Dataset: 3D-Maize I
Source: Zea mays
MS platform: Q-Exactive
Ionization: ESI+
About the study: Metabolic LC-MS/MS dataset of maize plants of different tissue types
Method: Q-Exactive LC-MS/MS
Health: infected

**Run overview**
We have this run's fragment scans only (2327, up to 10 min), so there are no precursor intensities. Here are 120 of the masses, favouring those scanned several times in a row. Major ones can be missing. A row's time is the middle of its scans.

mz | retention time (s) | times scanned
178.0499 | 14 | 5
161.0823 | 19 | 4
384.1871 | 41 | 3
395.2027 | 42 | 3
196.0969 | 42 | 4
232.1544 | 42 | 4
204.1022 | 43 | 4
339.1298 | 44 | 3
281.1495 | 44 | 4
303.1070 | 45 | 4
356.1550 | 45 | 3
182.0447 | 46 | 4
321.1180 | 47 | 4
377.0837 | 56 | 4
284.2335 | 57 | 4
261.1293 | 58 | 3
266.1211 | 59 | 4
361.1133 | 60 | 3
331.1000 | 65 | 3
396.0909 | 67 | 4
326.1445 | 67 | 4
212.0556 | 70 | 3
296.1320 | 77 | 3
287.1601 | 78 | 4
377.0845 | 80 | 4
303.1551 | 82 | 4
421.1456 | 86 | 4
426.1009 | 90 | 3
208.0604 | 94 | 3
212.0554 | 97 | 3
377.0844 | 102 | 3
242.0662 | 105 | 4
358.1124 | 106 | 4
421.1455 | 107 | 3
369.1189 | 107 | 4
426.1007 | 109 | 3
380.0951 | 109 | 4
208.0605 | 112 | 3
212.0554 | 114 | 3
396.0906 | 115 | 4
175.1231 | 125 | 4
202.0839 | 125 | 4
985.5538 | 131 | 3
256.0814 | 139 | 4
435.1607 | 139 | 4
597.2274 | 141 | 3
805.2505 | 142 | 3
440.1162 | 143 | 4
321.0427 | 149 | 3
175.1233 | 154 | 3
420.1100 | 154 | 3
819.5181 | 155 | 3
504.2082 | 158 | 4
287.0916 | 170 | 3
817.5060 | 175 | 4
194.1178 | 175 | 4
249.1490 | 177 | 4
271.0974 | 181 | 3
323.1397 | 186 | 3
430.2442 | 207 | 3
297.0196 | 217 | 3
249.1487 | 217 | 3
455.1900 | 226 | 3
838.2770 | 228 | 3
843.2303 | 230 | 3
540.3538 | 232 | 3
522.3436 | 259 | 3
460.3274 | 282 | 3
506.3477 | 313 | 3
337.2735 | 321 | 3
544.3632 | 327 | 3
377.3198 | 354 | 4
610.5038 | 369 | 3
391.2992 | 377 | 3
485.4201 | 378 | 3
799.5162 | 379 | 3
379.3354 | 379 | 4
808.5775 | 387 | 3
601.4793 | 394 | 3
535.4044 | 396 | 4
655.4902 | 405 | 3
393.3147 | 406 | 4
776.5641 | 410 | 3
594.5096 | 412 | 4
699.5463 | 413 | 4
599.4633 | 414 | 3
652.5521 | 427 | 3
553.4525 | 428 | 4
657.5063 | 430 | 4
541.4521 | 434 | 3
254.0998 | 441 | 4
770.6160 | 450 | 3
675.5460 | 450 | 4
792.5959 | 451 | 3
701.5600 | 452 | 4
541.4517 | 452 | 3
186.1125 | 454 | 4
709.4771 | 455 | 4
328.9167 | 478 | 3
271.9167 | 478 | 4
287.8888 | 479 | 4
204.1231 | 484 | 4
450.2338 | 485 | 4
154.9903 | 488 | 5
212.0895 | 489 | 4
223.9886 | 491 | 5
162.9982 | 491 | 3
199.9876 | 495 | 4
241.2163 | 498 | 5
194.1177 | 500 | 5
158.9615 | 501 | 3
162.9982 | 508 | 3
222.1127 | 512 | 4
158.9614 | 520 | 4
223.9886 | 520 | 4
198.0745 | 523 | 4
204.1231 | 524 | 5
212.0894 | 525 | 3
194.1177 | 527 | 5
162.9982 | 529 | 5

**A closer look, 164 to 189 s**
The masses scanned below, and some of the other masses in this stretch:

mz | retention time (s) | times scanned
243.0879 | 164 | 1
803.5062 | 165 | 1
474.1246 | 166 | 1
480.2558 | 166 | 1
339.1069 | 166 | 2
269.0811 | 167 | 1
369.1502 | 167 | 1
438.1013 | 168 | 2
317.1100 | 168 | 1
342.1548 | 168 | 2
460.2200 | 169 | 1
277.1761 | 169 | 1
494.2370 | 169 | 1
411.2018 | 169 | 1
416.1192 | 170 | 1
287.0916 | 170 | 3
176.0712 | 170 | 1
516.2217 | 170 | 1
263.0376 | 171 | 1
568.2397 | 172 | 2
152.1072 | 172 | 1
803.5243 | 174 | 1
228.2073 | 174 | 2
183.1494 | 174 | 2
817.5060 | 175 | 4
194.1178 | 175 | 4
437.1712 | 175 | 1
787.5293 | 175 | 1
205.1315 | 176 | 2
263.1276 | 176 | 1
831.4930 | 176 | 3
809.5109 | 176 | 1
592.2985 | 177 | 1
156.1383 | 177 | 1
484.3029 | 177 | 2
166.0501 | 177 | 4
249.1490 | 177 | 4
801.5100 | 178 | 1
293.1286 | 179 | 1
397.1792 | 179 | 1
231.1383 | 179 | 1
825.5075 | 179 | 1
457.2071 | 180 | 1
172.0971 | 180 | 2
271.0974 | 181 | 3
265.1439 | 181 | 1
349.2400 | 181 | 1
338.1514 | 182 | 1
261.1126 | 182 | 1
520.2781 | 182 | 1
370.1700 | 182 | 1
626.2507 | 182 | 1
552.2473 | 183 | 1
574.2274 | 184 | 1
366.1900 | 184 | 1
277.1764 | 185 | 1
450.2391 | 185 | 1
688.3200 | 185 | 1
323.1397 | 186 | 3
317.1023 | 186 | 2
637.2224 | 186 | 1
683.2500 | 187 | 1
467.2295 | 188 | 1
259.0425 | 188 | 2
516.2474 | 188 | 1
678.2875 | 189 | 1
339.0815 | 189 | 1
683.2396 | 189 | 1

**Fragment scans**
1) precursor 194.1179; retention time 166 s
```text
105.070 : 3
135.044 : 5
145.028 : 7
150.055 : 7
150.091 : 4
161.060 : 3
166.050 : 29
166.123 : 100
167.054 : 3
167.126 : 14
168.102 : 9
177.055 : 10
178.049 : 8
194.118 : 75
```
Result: Ion C11H16NO2+, likely [M+H]+ of C11H15NO2; structure open. Estimated probability 0.80.
Assigned peaks:
  135.044 = C8H7O2+ loss of C3H9N
  150.055 = C8H8NO2+ loss of C3H8
  166.123 = C10H16NO+ loss of CO
  168.102 = C9H14NO2+ loss of C2H2
  194.118 = C11H16NO2+ precursor
Candidates for C11H15NO2 [M+H]+, with the chance of each:
  4-(Diethylamino)salicylaldehyde, CCN(CC)c1ccc(C=O)c(O)c1, p=10%
  N-(2-hydroxy-3,4,5,6-tetramethylphenyl)formamide, Cc1c(C)c(C)c(NC=O)c(O)c1C, p=8%
  5-pentan-2-ylpyridine-2-carboxylic acid, CCCC(C)c1ccc(C(=O)O)nc1, p=3%
  not listed, p=79%

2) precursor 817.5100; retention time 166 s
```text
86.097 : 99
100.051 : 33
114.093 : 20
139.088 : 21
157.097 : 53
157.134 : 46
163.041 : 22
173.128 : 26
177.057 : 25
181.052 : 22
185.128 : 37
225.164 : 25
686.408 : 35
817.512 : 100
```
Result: Low-mass fragments fit 100.051 C3H6N3O+, 86.097 C5H12N+.

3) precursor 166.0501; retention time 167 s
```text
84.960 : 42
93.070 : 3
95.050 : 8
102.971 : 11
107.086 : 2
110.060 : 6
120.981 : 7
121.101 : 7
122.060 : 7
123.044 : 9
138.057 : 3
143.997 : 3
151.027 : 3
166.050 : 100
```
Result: Reads as calcium adduct ion (CaC2H12N3O3+). Estimated probability 0.59.

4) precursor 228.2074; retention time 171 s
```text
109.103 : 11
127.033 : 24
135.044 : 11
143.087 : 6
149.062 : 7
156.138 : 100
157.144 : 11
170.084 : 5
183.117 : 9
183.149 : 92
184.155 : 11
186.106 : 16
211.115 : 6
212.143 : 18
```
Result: Ion formula probably C12H26N3O+. This scan alone may not settle the call. Estimated probability 0.84.
Assigned peaks:
  156.138 = C9H18NO+ loss of C3H8N2
  183.149 = C10H19N2O+ loss of C2H7N

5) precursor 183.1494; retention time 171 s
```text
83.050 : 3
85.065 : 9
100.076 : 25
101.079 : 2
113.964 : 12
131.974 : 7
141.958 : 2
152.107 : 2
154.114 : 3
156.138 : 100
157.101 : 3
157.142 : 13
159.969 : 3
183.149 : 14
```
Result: Ion C10H19N2O+, likely [M+H]+ of C10H18N2O; structure open. Estimated probability 0.97.
Assigned peaks:
  85.065 = C5H9O+ loss of C5H10N2
  100.076 = C5H10NO+ loss of C5H9N
  156.138 = C9H18NO+ loss of HCN
  183.149 = C10H19N2O+ precursor

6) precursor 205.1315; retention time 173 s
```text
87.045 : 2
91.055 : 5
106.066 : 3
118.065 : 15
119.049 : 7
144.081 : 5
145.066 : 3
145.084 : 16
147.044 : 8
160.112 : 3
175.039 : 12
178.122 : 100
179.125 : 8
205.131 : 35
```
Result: Appears at about the same time as scan 5, and the two masses fit one molecule, C10H18N2O, as [M+H]+ there and [M+Na]+ here. So this ion is probably C10H18N2NaO+.

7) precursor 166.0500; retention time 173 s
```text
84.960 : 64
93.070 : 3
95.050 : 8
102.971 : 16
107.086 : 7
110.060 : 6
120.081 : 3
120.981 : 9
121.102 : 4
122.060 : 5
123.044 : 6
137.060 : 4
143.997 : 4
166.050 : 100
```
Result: Reads as calcium adduct ion (CaC2H12N3O3+). Estimated probability 0.59.

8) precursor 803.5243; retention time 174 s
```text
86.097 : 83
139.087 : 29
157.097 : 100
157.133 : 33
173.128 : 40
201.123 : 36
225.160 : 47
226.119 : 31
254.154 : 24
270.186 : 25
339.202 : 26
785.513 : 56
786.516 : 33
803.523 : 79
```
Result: Low-mass fragments fit 86.097 C5H12N+. Commonly read as 86.097 (leucine or isoleucine immonium), though other structures fit.

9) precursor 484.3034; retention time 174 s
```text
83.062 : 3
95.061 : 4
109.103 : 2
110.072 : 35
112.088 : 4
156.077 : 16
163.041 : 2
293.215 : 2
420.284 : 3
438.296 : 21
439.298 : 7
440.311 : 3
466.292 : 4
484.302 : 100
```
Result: Formula C24H41N3O7 ([M+H]+), rings plus double bonds: 6. No structure assigned.
Assigned peaks:
  95.061 = C5H7N2+
  110.072 = C5H8N3+
  112.088 = C5H10N3+
  156.077 = C6H10N3O2+
  438.296 = C23H40N3O5+ loss of CH2O2
  466.292 = C24H40N3O6+ loss of H2O
  484.302 = C24H42N3O7+ precursor

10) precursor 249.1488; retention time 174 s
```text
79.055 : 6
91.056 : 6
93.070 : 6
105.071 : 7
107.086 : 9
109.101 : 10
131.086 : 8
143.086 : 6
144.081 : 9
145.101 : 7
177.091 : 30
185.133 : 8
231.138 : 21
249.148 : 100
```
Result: Ion C15H21O3+, likely [M+H]+ of C15H20O3; structure open. Estimated probability 0.82.
Assigned peaks:
  79.055 = C6H7+
  93.070 = C7H9+
  107.086 = C8H11+
  109.101 = C8H13+
  131.086 = C10H11+
  143.086 = C11H11+
  145.101 = C11H13+
  177.091 = C11H13O2+ loss of C4H8O
  185.133 = C14H17+ loss of CH2O2 + H2O
  231.138 = C15H19O2+ loss of H2O
  249.148 = C15H21O3+ precursor

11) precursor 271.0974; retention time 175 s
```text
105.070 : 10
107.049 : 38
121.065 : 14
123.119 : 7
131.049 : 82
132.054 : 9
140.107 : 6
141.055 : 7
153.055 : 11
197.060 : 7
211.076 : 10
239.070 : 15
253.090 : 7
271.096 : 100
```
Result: Composition C16H15O4+; not identified further. Estimated probability 1.00.
Assigned peaks:
  105.070 = C8H9+
  107.049 = C7H7O+
  121.065 = C8H9O+
  131.049 = C9H7O+
  141.055 = C7H9O3+
  153.055 = C8H9O3+
  197.060 = C13H9O2+ loss of C3H6O2
  211.076 = C14H11O2+ loss of C2H4O2
  239.070 = C15H11O3+ loss of CH4O
  271.096 = C16H15O4+ precursor

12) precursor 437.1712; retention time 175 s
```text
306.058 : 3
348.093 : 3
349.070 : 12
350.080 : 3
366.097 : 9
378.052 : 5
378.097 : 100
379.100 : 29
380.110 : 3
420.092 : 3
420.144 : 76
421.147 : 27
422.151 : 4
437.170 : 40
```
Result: Formula candidates: C24H25N2O6+, score 0.79; C16H29N4O8S+, score 0.17. If C24H25N2O6+: fragment formulas: 420.144 C24H22NO6+, 378.097 C21H16NO6+, 366.097 C20H16NO6+, 349.070 C20H13O6+.

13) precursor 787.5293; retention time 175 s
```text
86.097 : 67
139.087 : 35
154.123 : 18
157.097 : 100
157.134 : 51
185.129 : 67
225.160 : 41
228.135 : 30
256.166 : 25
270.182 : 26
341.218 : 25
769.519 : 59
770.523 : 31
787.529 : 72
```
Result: Losses from the precursor: H2O to 769.519. Low-mass fragments fit 154.123 C9H16NO+, 86.097 C5H12N+.

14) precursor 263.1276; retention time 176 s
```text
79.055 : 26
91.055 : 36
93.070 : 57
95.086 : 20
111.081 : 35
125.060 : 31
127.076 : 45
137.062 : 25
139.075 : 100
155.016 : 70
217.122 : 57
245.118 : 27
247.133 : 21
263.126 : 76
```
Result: Losses from the precursor: H2O to 245.118, CH2O2 to 217.122. Low-mass fragments fit 127.076 C7H11O2+, 125.060 C7H9O2+, 111.081 C7H11O+, 95.086 C7H11+, 93.070 C7H9+, 91.055 C7H7+, 79.055 C6H7+. Commonly read as 91.055 (benzyl or tropylium), though other structures fit.

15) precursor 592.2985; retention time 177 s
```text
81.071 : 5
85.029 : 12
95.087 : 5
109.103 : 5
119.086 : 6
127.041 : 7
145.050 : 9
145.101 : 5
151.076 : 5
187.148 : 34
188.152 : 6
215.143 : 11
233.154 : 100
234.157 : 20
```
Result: Ion C27H46NO13+, likely [M+NH4]+ of C27H42O13; structure open. Estimated probability 0.93. Class: Prenol lipids.
Assigned peaks:
  85.029 = C4H5O2+
  119.086 = C9H11+
  145.050 = C6H9O4+
  145.101 = C11H13+
  151.076 = C9H11O2+
  187.148 = C14H19+
  215.143 = C15H19O+
  233.154 = C15H21O2+

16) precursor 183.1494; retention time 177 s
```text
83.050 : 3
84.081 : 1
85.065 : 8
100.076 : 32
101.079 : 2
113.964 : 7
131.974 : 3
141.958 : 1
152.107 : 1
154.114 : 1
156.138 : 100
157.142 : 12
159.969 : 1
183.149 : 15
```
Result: Ion C10H19N2O+, likely [M+H]+ of C10H18N2O; structure open. Estimated probability 0.99.
Assigned peaks:
  85.065 = C5H9O+ loss of C5H10N2
  100.076 = C5H10NO+ loss of C5H9N
  156.138 = C9H18NO+ loss of HCN
  183.149 = C10H19N2O+ precursor

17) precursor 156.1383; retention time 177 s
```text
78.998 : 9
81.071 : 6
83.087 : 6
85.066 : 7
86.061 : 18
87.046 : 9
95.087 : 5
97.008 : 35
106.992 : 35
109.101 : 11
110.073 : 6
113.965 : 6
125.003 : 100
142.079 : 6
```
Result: Composition C9H18NO+; not identified further. May be an in-source fragment.

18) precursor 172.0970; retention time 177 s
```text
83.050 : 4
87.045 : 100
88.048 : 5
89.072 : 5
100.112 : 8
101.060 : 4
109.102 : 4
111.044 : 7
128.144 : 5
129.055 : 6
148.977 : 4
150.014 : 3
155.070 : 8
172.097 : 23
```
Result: Composition C8H14NO3+; not identified further. Estimated probability 0.99.
Assigned peaks:
  87.045 = C4H7O2+ loss of C4H7NO
  100.112 = C6H14N+ loss of C2O3
  101.060 = C5H9O2+ loss of C3H5NO
  111.044 = C6H7O2+ loss of C2H7NO
  129.055 = C6H9O3+ loss of C2H5N
  155.070 = C8H11O3+ loss of NH3
  172.097 = C8H14NO3+ precursor

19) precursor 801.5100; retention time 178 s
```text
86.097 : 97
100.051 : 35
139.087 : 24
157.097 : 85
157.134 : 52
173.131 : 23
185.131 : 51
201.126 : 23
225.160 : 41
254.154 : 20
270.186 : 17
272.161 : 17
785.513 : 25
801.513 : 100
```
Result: Low-mass fragments fit 157.097 C7H13N2O2+, 100.051 C3H6N3O+, 86.097 C5H12N+. Commonly read as 86.097 (leucine or isoleucine immonium), though other structures fit.

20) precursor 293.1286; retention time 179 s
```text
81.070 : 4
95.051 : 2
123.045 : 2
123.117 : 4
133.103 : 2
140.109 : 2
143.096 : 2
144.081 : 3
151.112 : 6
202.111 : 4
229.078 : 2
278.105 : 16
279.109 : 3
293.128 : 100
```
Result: Composition C18H17N2O2+; not identified further. Estimated probability 0.92.
Assigned peaks:
  81.070 = C6H9+
  144.081 = C10H10N+
  202.111 = C12H14N2O+•
  229.078 = C16H9N2+
  278.105 = C17H14N2O2+•
  293.128 = C18H17N2O2+ precursor

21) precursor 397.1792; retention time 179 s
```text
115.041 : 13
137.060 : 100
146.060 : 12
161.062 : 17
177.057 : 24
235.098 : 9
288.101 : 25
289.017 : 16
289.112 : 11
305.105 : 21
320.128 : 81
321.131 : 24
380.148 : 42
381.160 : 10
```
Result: Ion formula probably C19H29N2O5S+.

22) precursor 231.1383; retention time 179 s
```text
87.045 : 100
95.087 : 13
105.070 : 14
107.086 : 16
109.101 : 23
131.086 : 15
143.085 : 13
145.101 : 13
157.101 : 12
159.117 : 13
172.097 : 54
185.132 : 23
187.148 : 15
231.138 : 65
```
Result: Composition C15H19O2+; not identified further. Estimated probability 1.00.
Assigned peaks:
  87.045 = C4H7O2+
  105.070 = C8H9+
  107.086 = C8H11+
  109.101 = C8H13+
  131.086 = C10H11+
  143.085 = C11H11+ loss of C4H8O2
  145.101 = C11H13+ loss of C4H6O2
  157.101 = C12H13+ loss of C3H6O2
  159.117 = C12H15+ loss of C3H4O2
  185.132 = C14H17+ loss of CH2O2
  187.148 = C14H19+ loss of CO2
  231.138 = C15H19O2+ precursor
Candidates, with the chance of each:
  Dehydrocostus lactone, C=C1C(=O)OC2C1CCC(=C)C1CCC(=C)C12 as [M+H]+, p=8%
  Atractylenolide III, C=C1CCCC2(C)CC3(O)OC(=O)C(C)=C3CC12 as [M+H-H2O]+, p=4%
  C=C1C(=O)OC2C1CCC1(C)C3CC3C(=C)C21 as [M+H]+, p=3%
  not listed, p=85%

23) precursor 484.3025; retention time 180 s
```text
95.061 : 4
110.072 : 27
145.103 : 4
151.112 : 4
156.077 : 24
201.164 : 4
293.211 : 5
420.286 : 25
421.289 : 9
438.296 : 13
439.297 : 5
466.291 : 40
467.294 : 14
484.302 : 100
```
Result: Low-mass fragments fit 156.077 C6H10N3O2+, 151.112 C10H15O+, 110.072 C5H8N3+, 95.061 C5H7N2+. Commonly read as 110.072 (histidine immonium), though other structures fit. Formula candidates: C24H42N3O7+, score 0.33.

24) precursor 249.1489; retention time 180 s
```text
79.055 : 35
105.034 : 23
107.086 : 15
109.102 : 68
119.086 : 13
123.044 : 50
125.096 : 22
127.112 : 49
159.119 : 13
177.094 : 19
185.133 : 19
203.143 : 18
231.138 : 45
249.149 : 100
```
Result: Composition C15H21O3+; not identified further. Estimated probability 1.00.
Assigned peaks:
  79.055 = C6H7+
  105.034 = C7H5O+
  107.086 = C8H11+
  109.102 = C8H13+
  119.086 = C9H11+
  123.044 = C7H7O2+
  125.096 = C8H13O+
  127.112 = C8H15O+
  185.133 = C14H17+ loss of CH2O2 + H2O
  203.143 = C14H19O+ loss of CH2O2
  231.138 = C15H19O2+ loss of H2O
  249.149 = C15H21O3+ precursor

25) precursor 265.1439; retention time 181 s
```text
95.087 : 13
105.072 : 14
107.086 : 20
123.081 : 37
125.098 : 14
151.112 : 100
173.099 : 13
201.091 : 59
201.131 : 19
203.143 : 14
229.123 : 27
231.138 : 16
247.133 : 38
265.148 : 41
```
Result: Composition C15H21O4+; not identified further. Estimated probability 1.00.
Assigned peaks:
  107.086 = C8H11+
  123.081 = C8H11O+
  151.112 = C10H15O+
  201.091 = C13H13O2+
  203.143 = C14H19O+ loss of CH2O3
  229.123 = C15H17O2+ loss of 2 H2O
  247.133 = C15H19O3+ loss of H2O

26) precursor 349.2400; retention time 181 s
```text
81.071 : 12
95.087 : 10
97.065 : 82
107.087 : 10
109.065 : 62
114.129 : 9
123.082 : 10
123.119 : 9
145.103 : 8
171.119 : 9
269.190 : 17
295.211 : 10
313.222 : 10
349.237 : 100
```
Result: Low-mass fragments fit 109.065 C7H9O+, 97.065 C6H9O+, 81.071 C6H9+.

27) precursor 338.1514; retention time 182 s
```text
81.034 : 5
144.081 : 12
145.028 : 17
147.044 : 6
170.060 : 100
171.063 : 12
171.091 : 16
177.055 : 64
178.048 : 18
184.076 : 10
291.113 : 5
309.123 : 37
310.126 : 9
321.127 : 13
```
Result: Low-mass fragments fit 171.091 C11H11N2+, 144.081 C10H10N+, 81.034 C5H5O+.

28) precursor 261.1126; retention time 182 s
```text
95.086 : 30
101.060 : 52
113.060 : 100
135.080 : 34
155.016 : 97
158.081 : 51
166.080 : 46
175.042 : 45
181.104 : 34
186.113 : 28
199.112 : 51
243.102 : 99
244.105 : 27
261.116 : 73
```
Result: Losses from the precursor: H2O to 243.102. Low-mass fragments fit 113.060 C6H9O2+, 101.060 C5H9O2+, 95.086 C7H11+.

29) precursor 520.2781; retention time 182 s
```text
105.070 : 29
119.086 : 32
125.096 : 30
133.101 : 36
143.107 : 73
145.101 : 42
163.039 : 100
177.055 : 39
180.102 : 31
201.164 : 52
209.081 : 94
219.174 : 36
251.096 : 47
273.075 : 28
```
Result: Ion formula probably C25H38N5O7+. The call may need more than this one scan. Estimated probability 0.68.
Assigned peaks:
  105.070 = C8H9+
  119.086 = C9H11+
  125.096 = C8H13O+
  133.101 = C10H13+
  143.107 = C8H15O2+
  145.101 = C11H13+
  163.039 = C9H7O3+
  177.055 = C10H9O3+
  180.102 = C10H14NO2+
  201.164 = C15H21+
  209.081 = C11H13O4+
  219.174 = C15H23O+
  251.096 = C16H13NO2+•

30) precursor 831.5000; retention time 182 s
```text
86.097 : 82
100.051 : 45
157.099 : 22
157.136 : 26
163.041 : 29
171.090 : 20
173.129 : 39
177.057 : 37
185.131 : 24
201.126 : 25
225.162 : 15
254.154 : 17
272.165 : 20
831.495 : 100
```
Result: Low-mass fragments fit 173.129 C8H17N2O2+, 100.051 C3H6N3O+, 86.097 C5H12N+.

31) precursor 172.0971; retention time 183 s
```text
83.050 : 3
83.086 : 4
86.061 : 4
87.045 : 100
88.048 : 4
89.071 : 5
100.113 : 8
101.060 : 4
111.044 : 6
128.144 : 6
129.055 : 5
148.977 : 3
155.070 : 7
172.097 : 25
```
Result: Composition C8H14NO3+; not identified further. Estimated probability 0.99.
Assigned peaks:
  87.045 = C4H7O2+ loss of C4H7NO
  100.113 = C6H14N+ loss of C2O3
  111.044 = C6H7O2+ loss of C2H7NO
  129.055 = C6H9O3+ loss of C2H5N
  155.070 = C8H11O3+ loss of NH3
  172.097 = C8H14NO3+ precursor

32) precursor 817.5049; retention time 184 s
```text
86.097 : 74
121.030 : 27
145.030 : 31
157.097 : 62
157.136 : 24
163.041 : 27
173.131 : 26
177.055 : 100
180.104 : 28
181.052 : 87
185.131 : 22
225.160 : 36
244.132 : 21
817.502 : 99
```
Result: Low-mass fragments fit 157.097 C7H13N2O2+, 86.097 C5H12N+.

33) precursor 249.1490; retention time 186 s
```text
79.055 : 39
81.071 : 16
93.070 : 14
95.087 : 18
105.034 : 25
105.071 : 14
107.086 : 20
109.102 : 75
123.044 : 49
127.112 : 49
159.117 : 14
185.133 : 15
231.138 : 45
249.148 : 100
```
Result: Composition C15H21O3+; not identified further. Estimated probability 1.00.
Assigned peaks:
  79.055 = C6H7+
  93.070 = C7H9+
  105.034 = C7H5O+
  107.086 = C8H11+
  109.102 = C8H13+
  123.044 = C7H7O2+
  127.112 = C8H15O+
  159.117 = C12H15+ loss of C3H6O3
  185.133 = C14H17+ loss of CH2O2 + H2O
  231.138 = C15H19O2+ loss of H2O
  249.148 = C15H21O3+ precursor

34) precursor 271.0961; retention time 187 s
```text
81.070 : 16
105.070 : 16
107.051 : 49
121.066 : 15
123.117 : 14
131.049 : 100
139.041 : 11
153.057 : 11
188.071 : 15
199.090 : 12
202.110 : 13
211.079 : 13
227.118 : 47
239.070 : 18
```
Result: Losses from the precursor: CH4O to 239.070. Low-mass fragments fit 105.070 C8H9+, 81.070 C6H9+.

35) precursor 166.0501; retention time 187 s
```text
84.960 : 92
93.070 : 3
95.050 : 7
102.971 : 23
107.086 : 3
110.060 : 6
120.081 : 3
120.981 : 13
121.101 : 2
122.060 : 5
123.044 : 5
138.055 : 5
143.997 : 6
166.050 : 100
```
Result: Reads as calcium adduct ion (CaC2H12N3O3+). Estimated probability 0.59.

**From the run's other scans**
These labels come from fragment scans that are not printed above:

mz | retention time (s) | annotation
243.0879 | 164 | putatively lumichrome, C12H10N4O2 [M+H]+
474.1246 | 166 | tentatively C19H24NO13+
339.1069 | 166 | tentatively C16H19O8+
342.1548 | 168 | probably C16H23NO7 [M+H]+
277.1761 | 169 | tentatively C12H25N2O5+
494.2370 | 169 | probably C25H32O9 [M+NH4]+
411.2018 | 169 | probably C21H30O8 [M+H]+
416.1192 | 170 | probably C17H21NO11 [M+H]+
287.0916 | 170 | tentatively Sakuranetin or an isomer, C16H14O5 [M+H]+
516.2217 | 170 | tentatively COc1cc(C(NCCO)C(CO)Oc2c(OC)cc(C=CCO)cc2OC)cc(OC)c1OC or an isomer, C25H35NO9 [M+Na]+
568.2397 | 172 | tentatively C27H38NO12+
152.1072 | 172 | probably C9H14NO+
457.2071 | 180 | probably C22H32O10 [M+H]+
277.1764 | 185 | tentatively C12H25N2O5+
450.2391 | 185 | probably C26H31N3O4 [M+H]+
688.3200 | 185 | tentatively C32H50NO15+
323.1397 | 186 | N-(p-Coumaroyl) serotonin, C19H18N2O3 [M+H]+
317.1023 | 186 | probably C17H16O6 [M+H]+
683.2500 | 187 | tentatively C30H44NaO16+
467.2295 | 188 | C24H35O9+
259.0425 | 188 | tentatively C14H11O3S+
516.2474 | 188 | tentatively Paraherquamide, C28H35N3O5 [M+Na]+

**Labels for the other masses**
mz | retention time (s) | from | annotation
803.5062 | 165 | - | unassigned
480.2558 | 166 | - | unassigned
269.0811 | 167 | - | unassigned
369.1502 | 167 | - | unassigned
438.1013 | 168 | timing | probably [M+Na]+ of the molecule that gives 416.1192 (C17H21NO11)
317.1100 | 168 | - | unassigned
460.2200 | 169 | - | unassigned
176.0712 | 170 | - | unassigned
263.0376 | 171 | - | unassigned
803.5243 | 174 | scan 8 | unassigned
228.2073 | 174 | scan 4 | tentatively C12H26N3O+
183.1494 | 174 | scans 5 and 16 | probably C10H18N2O [M+H]+
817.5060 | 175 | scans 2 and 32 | unassigned
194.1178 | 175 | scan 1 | probably C11H15NO2 [M+H]+
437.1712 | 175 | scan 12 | unassigned
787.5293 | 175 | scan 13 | unassigned
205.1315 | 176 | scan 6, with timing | probably [M+Na]+ of the molecule that gives 183.1494 (C10H18N2O)
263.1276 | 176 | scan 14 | unassigned
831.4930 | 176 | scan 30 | unassigned
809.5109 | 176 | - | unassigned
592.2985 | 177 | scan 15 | probably C27H42O13 [M+NH4]+
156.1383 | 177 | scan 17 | probably C9H18NO+
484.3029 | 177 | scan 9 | probably C24H41N3O7 [M+H]+
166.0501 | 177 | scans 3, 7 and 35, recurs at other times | probably a calcium adduct ion (perhaps background, or a peak's tail)
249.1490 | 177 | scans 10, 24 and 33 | probably C15H20O3 [M+H]+
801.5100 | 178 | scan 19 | unassigned
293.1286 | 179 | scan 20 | C18H17N2O2+
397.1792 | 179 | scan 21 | tentatively C19H29N2O5S+
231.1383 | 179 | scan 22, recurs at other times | C15H19O2+ (perhaps background, or a peak's tail)
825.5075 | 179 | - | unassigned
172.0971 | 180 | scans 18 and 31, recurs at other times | C8H14NO3+ (perhaps background, or a peak's tail)
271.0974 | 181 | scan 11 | C16H15O4+
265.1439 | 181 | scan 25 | C15H21O4+
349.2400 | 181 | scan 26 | unassigned
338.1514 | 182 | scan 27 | unassigned
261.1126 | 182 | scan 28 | unassigned
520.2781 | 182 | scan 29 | tentatively C25H38N5O7+
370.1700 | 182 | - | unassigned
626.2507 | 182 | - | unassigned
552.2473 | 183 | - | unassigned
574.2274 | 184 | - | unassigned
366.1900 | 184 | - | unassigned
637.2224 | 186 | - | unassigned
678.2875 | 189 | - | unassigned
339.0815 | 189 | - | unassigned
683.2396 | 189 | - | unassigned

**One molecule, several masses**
- At 170 s, 2 masses probably come from one molecule, C17H21NO11: 416.1192 [M+H]+ and 438.1013 [M+Na]+.
- At 174 s, 2 masses probably come from one molecule, C10H18N2O: 183.1494 [M+H]+ and 205.1315 [M+Na]+.